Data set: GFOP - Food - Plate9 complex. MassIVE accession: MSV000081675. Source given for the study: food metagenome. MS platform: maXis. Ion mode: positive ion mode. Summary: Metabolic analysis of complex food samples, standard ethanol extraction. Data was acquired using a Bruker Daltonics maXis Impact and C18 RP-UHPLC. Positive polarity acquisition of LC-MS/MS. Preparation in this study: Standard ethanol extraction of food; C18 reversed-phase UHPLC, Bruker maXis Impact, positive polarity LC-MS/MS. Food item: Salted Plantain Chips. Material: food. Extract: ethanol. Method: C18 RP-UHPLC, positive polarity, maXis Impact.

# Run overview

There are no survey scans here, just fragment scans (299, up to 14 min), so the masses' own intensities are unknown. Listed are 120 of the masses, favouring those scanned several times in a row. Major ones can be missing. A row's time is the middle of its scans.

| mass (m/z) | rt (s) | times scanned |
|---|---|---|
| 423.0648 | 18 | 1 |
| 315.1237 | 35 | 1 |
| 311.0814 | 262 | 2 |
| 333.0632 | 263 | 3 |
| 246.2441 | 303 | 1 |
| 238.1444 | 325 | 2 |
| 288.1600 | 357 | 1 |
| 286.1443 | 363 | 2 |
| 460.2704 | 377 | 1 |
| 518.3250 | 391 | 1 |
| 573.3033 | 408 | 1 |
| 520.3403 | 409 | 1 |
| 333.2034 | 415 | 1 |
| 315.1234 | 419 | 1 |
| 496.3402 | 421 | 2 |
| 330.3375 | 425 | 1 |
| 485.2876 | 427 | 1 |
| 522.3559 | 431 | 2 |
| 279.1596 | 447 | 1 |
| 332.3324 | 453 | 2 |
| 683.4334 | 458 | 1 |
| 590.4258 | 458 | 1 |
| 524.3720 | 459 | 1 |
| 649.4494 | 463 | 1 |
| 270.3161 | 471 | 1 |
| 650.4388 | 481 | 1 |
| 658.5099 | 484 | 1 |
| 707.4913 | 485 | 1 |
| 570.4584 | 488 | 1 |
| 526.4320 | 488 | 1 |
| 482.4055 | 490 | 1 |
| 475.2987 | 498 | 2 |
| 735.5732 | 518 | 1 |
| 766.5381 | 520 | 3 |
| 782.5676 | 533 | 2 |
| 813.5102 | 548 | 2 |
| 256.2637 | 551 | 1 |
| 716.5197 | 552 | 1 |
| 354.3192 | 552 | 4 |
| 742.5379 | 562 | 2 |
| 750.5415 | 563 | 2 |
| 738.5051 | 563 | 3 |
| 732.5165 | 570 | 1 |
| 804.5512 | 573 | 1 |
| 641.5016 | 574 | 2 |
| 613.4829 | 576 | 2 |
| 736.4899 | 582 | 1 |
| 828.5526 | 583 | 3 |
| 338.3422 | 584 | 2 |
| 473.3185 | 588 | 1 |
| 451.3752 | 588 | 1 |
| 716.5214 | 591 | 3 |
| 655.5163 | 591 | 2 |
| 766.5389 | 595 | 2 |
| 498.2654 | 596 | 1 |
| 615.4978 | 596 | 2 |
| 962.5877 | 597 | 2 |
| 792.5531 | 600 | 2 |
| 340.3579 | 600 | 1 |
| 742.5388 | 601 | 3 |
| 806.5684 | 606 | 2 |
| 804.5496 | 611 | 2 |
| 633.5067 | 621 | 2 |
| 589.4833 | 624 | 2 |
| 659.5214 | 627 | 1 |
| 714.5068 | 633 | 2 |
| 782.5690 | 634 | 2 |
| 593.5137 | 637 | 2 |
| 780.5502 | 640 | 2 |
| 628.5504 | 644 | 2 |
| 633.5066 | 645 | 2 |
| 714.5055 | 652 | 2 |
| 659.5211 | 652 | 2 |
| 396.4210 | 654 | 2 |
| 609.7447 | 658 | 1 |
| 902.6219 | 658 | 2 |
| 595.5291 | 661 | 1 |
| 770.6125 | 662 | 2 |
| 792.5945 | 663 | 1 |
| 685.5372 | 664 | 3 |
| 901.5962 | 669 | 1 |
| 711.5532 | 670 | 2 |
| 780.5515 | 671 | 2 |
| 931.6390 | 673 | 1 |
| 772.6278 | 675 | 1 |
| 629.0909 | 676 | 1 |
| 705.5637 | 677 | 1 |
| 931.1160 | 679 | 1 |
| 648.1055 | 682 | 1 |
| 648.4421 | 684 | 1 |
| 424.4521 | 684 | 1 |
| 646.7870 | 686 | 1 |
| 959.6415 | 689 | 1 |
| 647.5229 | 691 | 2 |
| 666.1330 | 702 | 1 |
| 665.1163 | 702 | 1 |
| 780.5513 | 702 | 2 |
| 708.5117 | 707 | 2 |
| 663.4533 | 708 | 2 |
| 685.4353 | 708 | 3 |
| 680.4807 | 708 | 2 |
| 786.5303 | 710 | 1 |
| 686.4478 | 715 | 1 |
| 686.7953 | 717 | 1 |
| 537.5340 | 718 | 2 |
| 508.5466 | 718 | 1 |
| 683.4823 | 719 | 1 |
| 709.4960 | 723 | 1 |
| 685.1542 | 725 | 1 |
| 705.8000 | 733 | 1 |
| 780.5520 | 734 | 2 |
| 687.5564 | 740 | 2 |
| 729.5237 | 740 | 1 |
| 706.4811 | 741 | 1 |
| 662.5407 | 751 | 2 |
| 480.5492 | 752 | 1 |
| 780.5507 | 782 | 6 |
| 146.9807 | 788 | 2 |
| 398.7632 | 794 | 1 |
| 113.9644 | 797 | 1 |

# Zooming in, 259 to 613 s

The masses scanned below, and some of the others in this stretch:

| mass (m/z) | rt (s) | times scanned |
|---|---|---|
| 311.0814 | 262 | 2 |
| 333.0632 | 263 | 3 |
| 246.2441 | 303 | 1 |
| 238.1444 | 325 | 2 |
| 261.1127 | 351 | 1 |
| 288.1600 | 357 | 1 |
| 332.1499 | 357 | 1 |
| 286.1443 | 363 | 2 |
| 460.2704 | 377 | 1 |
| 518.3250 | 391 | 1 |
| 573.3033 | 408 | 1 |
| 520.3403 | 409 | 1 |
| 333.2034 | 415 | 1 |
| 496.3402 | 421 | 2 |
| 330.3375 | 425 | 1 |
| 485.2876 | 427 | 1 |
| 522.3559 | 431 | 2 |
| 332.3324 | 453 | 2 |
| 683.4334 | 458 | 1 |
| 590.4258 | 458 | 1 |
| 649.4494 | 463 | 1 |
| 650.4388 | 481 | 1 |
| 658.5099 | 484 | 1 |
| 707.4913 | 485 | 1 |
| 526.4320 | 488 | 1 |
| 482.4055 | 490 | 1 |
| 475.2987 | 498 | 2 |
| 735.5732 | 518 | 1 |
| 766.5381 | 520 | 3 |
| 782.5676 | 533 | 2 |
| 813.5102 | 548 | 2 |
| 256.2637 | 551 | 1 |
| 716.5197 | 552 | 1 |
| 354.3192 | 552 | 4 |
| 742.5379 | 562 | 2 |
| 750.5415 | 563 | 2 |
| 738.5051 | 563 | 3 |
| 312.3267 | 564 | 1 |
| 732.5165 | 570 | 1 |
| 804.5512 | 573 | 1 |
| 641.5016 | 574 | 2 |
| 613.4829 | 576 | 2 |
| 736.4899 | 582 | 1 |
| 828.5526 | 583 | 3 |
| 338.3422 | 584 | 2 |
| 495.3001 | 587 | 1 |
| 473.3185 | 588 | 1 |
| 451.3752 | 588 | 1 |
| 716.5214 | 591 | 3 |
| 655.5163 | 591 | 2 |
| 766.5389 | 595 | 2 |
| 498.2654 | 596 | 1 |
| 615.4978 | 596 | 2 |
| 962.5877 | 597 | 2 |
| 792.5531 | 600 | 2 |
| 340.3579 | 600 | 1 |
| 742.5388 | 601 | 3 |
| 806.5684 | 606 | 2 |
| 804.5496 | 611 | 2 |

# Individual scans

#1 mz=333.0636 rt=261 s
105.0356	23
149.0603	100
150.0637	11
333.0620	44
Likely Sulfadimethoxine, COc1cc(NS(=O)(=O)c2ccc(N)cc2)nc(OC)n1 (C12H14N4O4S, [M+Na]+). This ion alone may not settle the call.
Fragment ions:
333.0620 = precursor
149.0603 = C9H9O2+

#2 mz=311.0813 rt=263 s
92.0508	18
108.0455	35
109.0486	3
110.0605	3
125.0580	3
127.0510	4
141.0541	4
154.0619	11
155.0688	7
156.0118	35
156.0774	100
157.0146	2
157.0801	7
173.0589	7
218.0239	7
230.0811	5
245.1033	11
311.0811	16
Comes out with scan 1, and together they fit one molecule, C12H14N4O4S, as [M+Na]+ there and [M+H]+ here. Likely Sulfadimethoxine, COc1cc(NS(=O)(=O)c2ccc(N)cc2)nc(OC)n1 (C12H14N4O4S, [M+H]+). Class: Benzene and substituted derivatives.
Fragment ions:
311.0811 = precursor
245.1033 = C12H13N4O2+ (loss of H2O2S)
218.0239 = C6H8N3O4S+ (loss of C6H7N)
156.0774 = C6H10N3O2+
156.0118 = C6H6NO2S+
154.0619 = C6H8N3O2+
108.0455 = C6H6NO+
92.0508 = C6H6N+
Possible structures for C12H14N4O4S [M+H]+ (probability):
Sulfadimethoxine, COc1cc(NS(=O)(=O)c2ccc(N)cc2)nc(OC)n1 (0.79)
sulphamoprine, COc1cc(OC)nc(NS(=O)(=O)c2ccc(N)cc2)n1 (0.09)
Sulfadoxine, COc1ncnc(NS(=O)(=O)c2ccc(N)cc2)c1OC (0.05)
other (0.07)

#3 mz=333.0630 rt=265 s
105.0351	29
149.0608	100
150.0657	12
Likely Sulfadimethoxine, COc1cc(NS(=O)(=O)c2ccc(N)cc2)nc(OC)n1 (C12H14N4O4S, [M+Na]+). This ion alone may not settle the call.
Fragment ions:
149.0608 = C9H9O2+

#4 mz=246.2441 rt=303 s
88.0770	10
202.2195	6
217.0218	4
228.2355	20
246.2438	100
Best ion formula, uncertain: C14H32NO2+.

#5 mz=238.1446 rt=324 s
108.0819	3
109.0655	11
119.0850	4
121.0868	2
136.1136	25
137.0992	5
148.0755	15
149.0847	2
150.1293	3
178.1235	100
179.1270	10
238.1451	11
Ion C13H20NO3+, likely [M+H]+ of C13H19NO3; structure open.
Fragment ions:
238.1451 = precursor
178.1235 = C11H16NO+ (loss of C2H4O2)
148.0755 = C9H10NO+ (loss of C4H10O2)
109.0655 = C7H9O+

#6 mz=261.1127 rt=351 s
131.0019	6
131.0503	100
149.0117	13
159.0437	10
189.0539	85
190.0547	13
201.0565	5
Best ion formula, uncertain: C15H17O4+. A better scan would help confirm this.

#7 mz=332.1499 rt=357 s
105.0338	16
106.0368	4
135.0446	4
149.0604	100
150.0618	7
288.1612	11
Likely Diethylene glycol dibenzoate, O=C(OCCOCCOC(=O)c1ccccc1)c1ccccc1 or a close isomer (C18H18O5, [M+NH4]+).
Fragment ions:
288.1612 = C17H22NO3+ (loss of CO2)
149.0604 = C9H9O2+
135.0446 = C8H7O2+
105.0338 = C7H5O+
Possible structures for C18H18O5 [M+NH4]+ (probability):
Diethylene glycol dibenzoate, O=C(OCCOCCOC(=O)c1ccccc1)c1ccccc1 (0.48)
other (0.52)

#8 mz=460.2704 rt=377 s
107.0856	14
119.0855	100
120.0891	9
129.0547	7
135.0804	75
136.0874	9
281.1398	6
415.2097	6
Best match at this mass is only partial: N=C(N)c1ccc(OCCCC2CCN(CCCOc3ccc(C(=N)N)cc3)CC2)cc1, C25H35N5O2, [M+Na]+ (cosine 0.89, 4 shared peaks). No confident formula. Low-mass fragments fit 119.0855 C9H11+, 107.0856 C8H11+.

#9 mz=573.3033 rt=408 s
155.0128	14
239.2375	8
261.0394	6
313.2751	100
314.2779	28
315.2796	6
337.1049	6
Probably LPI 16:0, C25H49O12P, as [M+H]+.
Fragment ions:
313.2751 = C19H37O3+
239.2375 = C16H31O+

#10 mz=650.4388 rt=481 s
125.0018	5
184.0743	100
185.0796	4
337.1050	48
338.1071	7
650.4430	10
The ion is C33H65NO9P+. A better scan would help confirm this.
Fragment ions:
650.4430 = precursor
337.1050 = C13H22O8P+
184.0743 = C5H15NO4P+

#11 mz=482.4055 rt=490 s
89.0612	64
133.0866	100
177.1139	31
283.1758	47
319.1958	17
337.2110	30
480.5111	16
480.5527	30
Ion C25H56NO7+, likely [M+NH4]+ of C25H52O7; structure open. A better scan would help confirm this.
Fragment ions:
283.1758 = C12H27O7+
Possible structures for C25H52O7 [M+NH4]+ (probability):
CCCCCCCCCCCCCOCCOCCOCCOCCOCCOCCO (0.09)
CCCCCCCCCCCC(C)OCCOCCOCCOCCOCCOCCO (in silico) (0.05)
other (0.86)

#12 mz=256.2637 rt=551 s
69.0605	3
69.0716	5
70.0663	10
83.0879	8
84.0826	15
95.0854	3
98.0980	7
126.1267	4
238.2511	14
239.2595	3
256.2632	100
The ion is C16H34NO+. A better scan would help confirm this.

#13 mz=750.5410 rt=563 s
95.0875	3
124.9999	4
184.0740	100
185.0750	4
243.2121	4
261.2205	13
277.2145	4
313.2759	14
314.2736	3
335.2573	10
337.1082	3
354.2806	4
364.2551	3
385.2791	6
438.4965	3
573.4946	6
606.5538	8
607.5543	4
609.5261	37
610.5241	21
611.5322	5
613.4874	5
The ion is C43H77NO7P+.
Fragment ions:
610.5241 = C40H68NO3+
609.5261 = C41H69O3+
335.2573 = C21H35O3+
313.2759 = C19H37O3+
184.0740 = C5H15NO4P+

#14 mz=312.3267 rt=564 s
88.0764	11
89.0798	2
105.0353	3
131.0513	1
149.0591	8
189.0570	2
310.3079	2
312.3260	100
The ion is C20H42NO+. A better scan would help confirm this.

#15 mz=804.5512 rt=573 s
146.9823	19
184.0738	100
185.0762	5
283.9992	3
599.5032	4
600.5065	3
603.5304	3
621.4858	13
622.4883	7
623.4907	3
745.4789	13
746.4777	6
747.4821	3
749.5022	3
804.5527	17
Lipid PC 38:7 (C46H78NO8P, [M+H]+); chains and positions are not fixed.
Fragment ions:
804.5527 = precursor
746.4777 = C42H69NO8P+ (loss of C4H10)
745.4789 = C43H70O8P+ (loss of C3H9N)
622.4883 = C40H64NO4+
621.4858 = C34H70O7P+
599.5032 = C39H67O4+
184.0738 = C5H15NO4P+

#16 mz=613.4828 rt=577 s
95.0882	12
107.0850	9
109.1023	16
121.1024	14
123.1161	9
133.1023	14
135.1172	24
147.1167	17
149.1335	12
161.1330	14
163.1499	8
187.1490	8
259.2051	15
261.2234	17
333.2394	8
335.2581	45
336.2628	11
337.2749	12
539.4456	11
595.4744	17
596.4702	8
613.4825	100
Ion C39H65O5+, likely [M+H]+ of C39H64O5; structure open. Class: Glycerolipids.
Fragment ions:
613.4825 = precursor
595.4744 = C39H63O4+ (loss of H2O)
539.4456 = C36H59O3+ (loss of C3H6O2)
337.2749 = C21H37O3+
335.2581 = C21H35O3+
261.2234 = C18H29O+
259.2051 = C18H27O+
187.1490 = C14H19+
161.1330 = C12H17+
149.1335 = C11H17+
147.1167 = C11H15+
135.1172 = C10H15+
133.1023 = C10H13+
121.1024 = C9H13+
109.1023 = C8H13+
107.0850 = C8H11+

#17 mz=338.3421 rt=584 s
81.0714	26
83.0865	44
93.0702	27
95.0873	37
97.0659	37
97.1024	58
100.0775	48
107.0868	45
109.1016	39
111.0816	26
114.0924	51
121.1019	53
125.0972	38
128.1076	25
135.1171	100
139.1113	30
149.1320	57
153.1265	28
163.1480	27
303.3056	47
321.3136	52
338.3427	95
A weak lead: FA 22:1 amide, C22H43NO, [M+H]+.
Fragment ions:
338.3427 = precursor
303.3056 = C22H39+ (loss of H2O + NH3)
163.1480 = C12H19+
149.1320 = C11H17+
139.1113 = C9H15O+
135.1171 = C10H15+
128.1076 = C7H14NO+
125.0972 = C8H13O+
121.1019 = C9H13+
114.0924 = C6H12NO+
111.0816 = C7H11O+
109.1016 = C8H13+
107.0868 = C8H11+
97.1024 = C7H13+
97.0659 = C6H9O+
93.0702 = C7H9+
83.0865 = C6H11+

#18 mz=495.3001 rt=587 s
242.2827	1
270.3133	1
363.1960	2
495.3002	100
The ion is C29H45NaO3P+. This ion alone may not settle the call.

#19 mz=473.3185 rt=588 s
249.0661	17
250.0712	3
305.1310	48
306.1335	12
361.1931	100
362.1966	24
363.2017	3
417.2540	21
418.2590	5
Ion C29H46O3P+, likely [M+H]+ of C29H45O3P; structure open.
Fragment ions:
361.1931 = C21H30O3P+
305.1310 = C17H22O3P+
Possible structures for C29H45O3P [M+H]+ (probability):
CC(C)(C)c1ccc(OP(C)(=O)Oc2ccc(C(C)(C)C)cc2C(C)(C)C)c(C(C)(C)C)c1 (0.25)
bis(2,4-ditert-butylphenyl) methyl phosphite, COP(Oc1ccc(C(C)(C)C)cc1C(C)(C)C)Oc1ccc(C(C)(C)C)cc1C(C)(C)C (0.14)
Cc1cc(C(C)(C)C)c(OP(O)Oc2ccc(C(C)(C)C)cc2C(C)(C)C)c(C(C)(C)C)c1 (0.11)
other (0.50)

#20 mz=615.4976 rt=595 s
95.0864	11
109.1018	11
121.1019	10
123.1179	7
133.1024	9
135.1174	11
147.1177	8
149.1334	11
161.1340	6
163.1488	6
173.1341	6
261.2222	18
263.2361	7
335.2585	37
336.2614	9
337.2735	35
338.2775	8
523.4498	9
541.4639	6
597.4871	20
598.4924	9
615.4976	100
Best ion formula, uncertain: C39H67O5+.
Fragment ions:
615.4976 = precursor
597.4871 = C39H65O4+ (loss of H2O)
541.4639 = C36H61O3+ (loss of C3H6O2)
523.4498 = C36H59O2+ (loss of C3H8O3)
337.2735 = C21H37O3+
335.2585 = C21H35O3+
261.2222 = C18H29O+
173.1341 = C13H17+
163.1488 = C12H19+
161.1340 = C12H17+
149.1334 = C11H17+
147.1177 = C11H15+
135.1174 = C10H15+
133.1024 = C10H13+
123.1179 = C9H15+
121.1019 = C9H13+
109.1018 = C8H13+
95.0864 = C7H11+

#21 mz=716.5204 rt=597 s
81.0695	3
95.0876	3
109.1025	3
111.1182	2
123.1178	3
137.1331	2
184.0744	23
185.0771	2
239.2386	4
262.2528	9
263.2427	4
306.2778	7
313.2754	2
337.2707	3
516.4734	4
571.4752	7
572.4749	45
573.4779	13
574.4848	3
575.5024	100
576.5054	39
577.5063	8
The ion is C39H75NO8P+.
Fragment ions:
575.5024 = C37H67O4+
571.4752 = C37H63O4+
262.2528 = C18H32N+
239.2386 = C16H31O+
184.0744 = C5H15NO4P+

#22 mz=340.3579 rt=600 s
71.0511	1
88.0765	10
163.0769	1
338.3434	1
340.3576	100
Ion C22H46NO+, likely [M+H]+ of C22H45NO; structure open.
Fragment ions:
340.3576 = precursor
88.0765 = C4H10NO+
Possible structures for C22H45NO [M+H]+ (probability):
N-octadecylbutanamide, CCCCCCCCCCCCCCCCCCNC(=O)CCC (0.35)
4-octadecylmorpholine, CCCCCCCCCCCCCCCCCCN1CCOCC1 (0.04)
Docosanamide, CCCCCCCCCCCCCCCCCCCCCC(N)=O (0.04)
2-methyl-N-octadecylpropanamide, CCCCCCCCCCCCCCCCCCNC(=O)C(C)C (0.03)
other (0.54)

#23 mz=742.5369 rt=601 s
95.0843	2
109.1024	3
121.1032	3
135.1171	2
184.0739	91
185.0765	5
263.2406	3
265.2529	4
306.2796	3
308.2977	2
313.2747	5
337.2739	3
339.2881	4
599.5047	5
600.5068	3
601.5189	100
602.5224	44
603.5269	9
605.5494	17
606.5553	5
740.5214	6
The ion is C41H77NO8P+.
Fragment ions:
605.5494 = C39H73O4+
601.5189 = C39H69O4+
599.5047 = C39H67O4+
313.2747 = C19H37O3+
265.2529 = C18H33O+
184.0739 = C5H15NO4P+

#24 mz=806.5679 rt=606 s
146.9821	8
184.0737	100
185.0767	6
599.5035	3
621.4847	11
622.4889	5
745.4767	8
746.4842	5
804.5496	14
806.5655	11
Ion C46H81NO8P+, likely [M+H]+ of C46H80NO8P; structure open.
Fragment ions:
806.5655 = precursor
621.4847 = C34H70O7P+
184.0737 = C5H15NO4P+

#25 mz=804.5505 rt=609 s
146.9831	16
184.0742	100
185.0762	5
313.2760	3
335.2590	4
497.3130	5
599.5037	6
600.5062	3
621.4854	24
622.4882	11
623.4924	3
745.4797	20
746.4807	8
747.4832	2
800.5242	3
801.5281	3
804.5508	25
The ion is C44H80NNaO8P+.
Fragment ions:
804.5508 = precursor
745.4797 = C41H71NaO8P+ (loss of C3H9N)
146.9831 = C2H5NaO4P+

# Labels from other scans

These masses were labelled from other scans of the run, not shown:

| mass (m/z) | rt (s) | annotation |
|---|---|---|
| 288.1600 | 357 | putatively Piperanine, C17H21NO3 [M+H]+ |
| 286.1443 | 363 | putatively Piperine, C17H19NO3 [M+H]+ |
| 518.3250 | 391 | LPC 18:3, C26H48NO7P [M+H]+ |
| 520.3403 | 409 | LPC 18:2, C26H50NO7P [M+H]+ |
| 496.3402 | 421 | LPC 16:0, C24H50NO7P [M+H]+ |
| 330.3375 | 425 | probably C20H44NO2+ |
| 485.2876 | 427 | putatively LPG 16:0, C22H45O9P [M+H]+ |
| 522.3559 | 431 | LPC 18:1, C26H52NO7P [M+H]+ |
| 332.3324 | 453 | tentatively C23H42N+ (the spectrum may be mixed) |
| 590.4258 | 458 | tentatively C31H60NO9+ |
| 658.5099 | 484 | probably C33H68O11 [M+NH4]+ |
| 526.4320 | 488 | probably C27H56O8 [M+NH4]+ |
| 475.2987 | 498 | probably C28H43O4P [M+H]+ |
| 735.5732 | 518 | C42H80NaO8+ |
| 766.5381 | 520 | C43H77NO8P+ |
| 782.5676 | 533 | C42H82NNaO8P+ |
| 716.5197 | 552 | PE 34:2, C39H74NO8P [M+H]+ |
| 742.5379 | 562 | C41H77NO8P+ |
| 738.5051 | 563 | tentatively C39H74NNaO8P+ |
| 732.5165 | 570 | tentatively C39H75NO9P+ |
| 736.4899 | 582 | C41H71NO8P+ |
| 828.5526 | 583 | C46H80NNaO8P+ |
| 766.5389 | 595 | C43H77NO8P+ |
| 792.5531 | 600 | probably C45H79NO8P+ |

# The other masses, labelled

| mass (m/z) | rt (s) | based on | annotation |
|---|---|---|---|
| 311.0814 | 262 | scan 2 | likely Sulfadimethoxine, C12H14N4O4S [M+H]+, often an added standard |
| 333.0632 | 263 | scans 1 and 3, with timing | probably [M+Na]+ of the molecule that gives 311.0814 (likely Sulfadimethoxine), often an added standard |
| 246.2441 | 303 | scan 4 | tentatively C14H32NO2+ |
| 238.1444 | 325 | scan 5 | probably C13H19NO3 [M+H]+ |
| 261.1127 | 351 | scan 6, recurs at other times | tentatively C15H17O4+ (perhaps background, or a peak's tail) |
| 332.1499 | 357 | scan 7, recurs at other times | likely Diethylene glycol dibenzoate or an isomer, C18H18O5 [M+NH4]+, usually a lab contaminant (perhaps background, or a peak's tail) |
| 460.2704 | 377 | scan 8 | unknown |
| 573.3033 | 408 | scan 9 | likely LPI 16:0, C25H49O12P [M+H]+ |
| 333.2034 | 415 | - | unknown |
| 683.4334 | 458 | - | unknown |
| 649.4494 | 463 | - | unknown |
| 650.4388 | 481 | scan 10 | probably C33H65NO9P+ |
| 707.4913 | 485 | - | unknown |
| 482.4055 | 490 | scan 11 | probably C25H52O7 [M+NH4]+ |
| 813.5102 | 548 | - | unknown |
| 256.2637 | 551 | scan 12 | probably C16H34NO+ |
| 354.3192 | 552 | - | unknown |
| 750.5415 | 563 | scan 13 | C43H77NO7P+ |
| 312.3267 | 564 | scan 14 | probably C20H42NO+ |
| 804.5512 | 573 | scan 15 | PC 38:7, C46H78NO8P [M+H]+ |
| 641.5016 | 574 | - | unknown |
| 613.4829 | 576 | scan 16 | probably C39H64O5 [M+H]+ |
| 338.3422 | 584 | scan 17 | tentatively FA 22:1 amide, C22H43NO [M+H]+, usually a lab contaminant |
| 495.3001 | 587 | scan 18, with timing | probably [M+Na]+ of the molecule that gives 473.3185 (C29H45O3P) |
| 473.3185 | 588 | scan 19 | probably C29H45O3P [M+H]+ |
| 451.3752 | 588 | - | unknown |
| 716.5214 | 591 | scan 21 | C39H75NO8P+ |
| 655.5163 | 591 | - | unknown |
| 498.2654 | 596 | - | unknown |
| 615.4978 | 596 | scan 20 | tentatively C39H67O5+ |
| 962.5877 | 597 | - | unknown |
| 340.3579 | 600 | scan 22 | probably C22H45NO [M+H]+ |
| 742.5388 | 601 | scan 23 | C41H77NO8P+ |
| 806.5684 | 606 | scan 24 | probably C46H80NO8P [M+H]+ |
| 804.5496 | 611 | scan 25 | C44H80NNaO8P+ |

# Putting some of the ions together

- At 262 s, 2 masses probably come from one molecule, likely Sulfadimethoxine (C12H14N4O4S), often an added standard: 311.0814 [M+H]+ and 333.0632 [M+Na]+.
- At 588 s, 2 masses probably come from one molecule, C29H45O3P: 473.3185 [M+H]+ and 495.3001 [M+Na]+.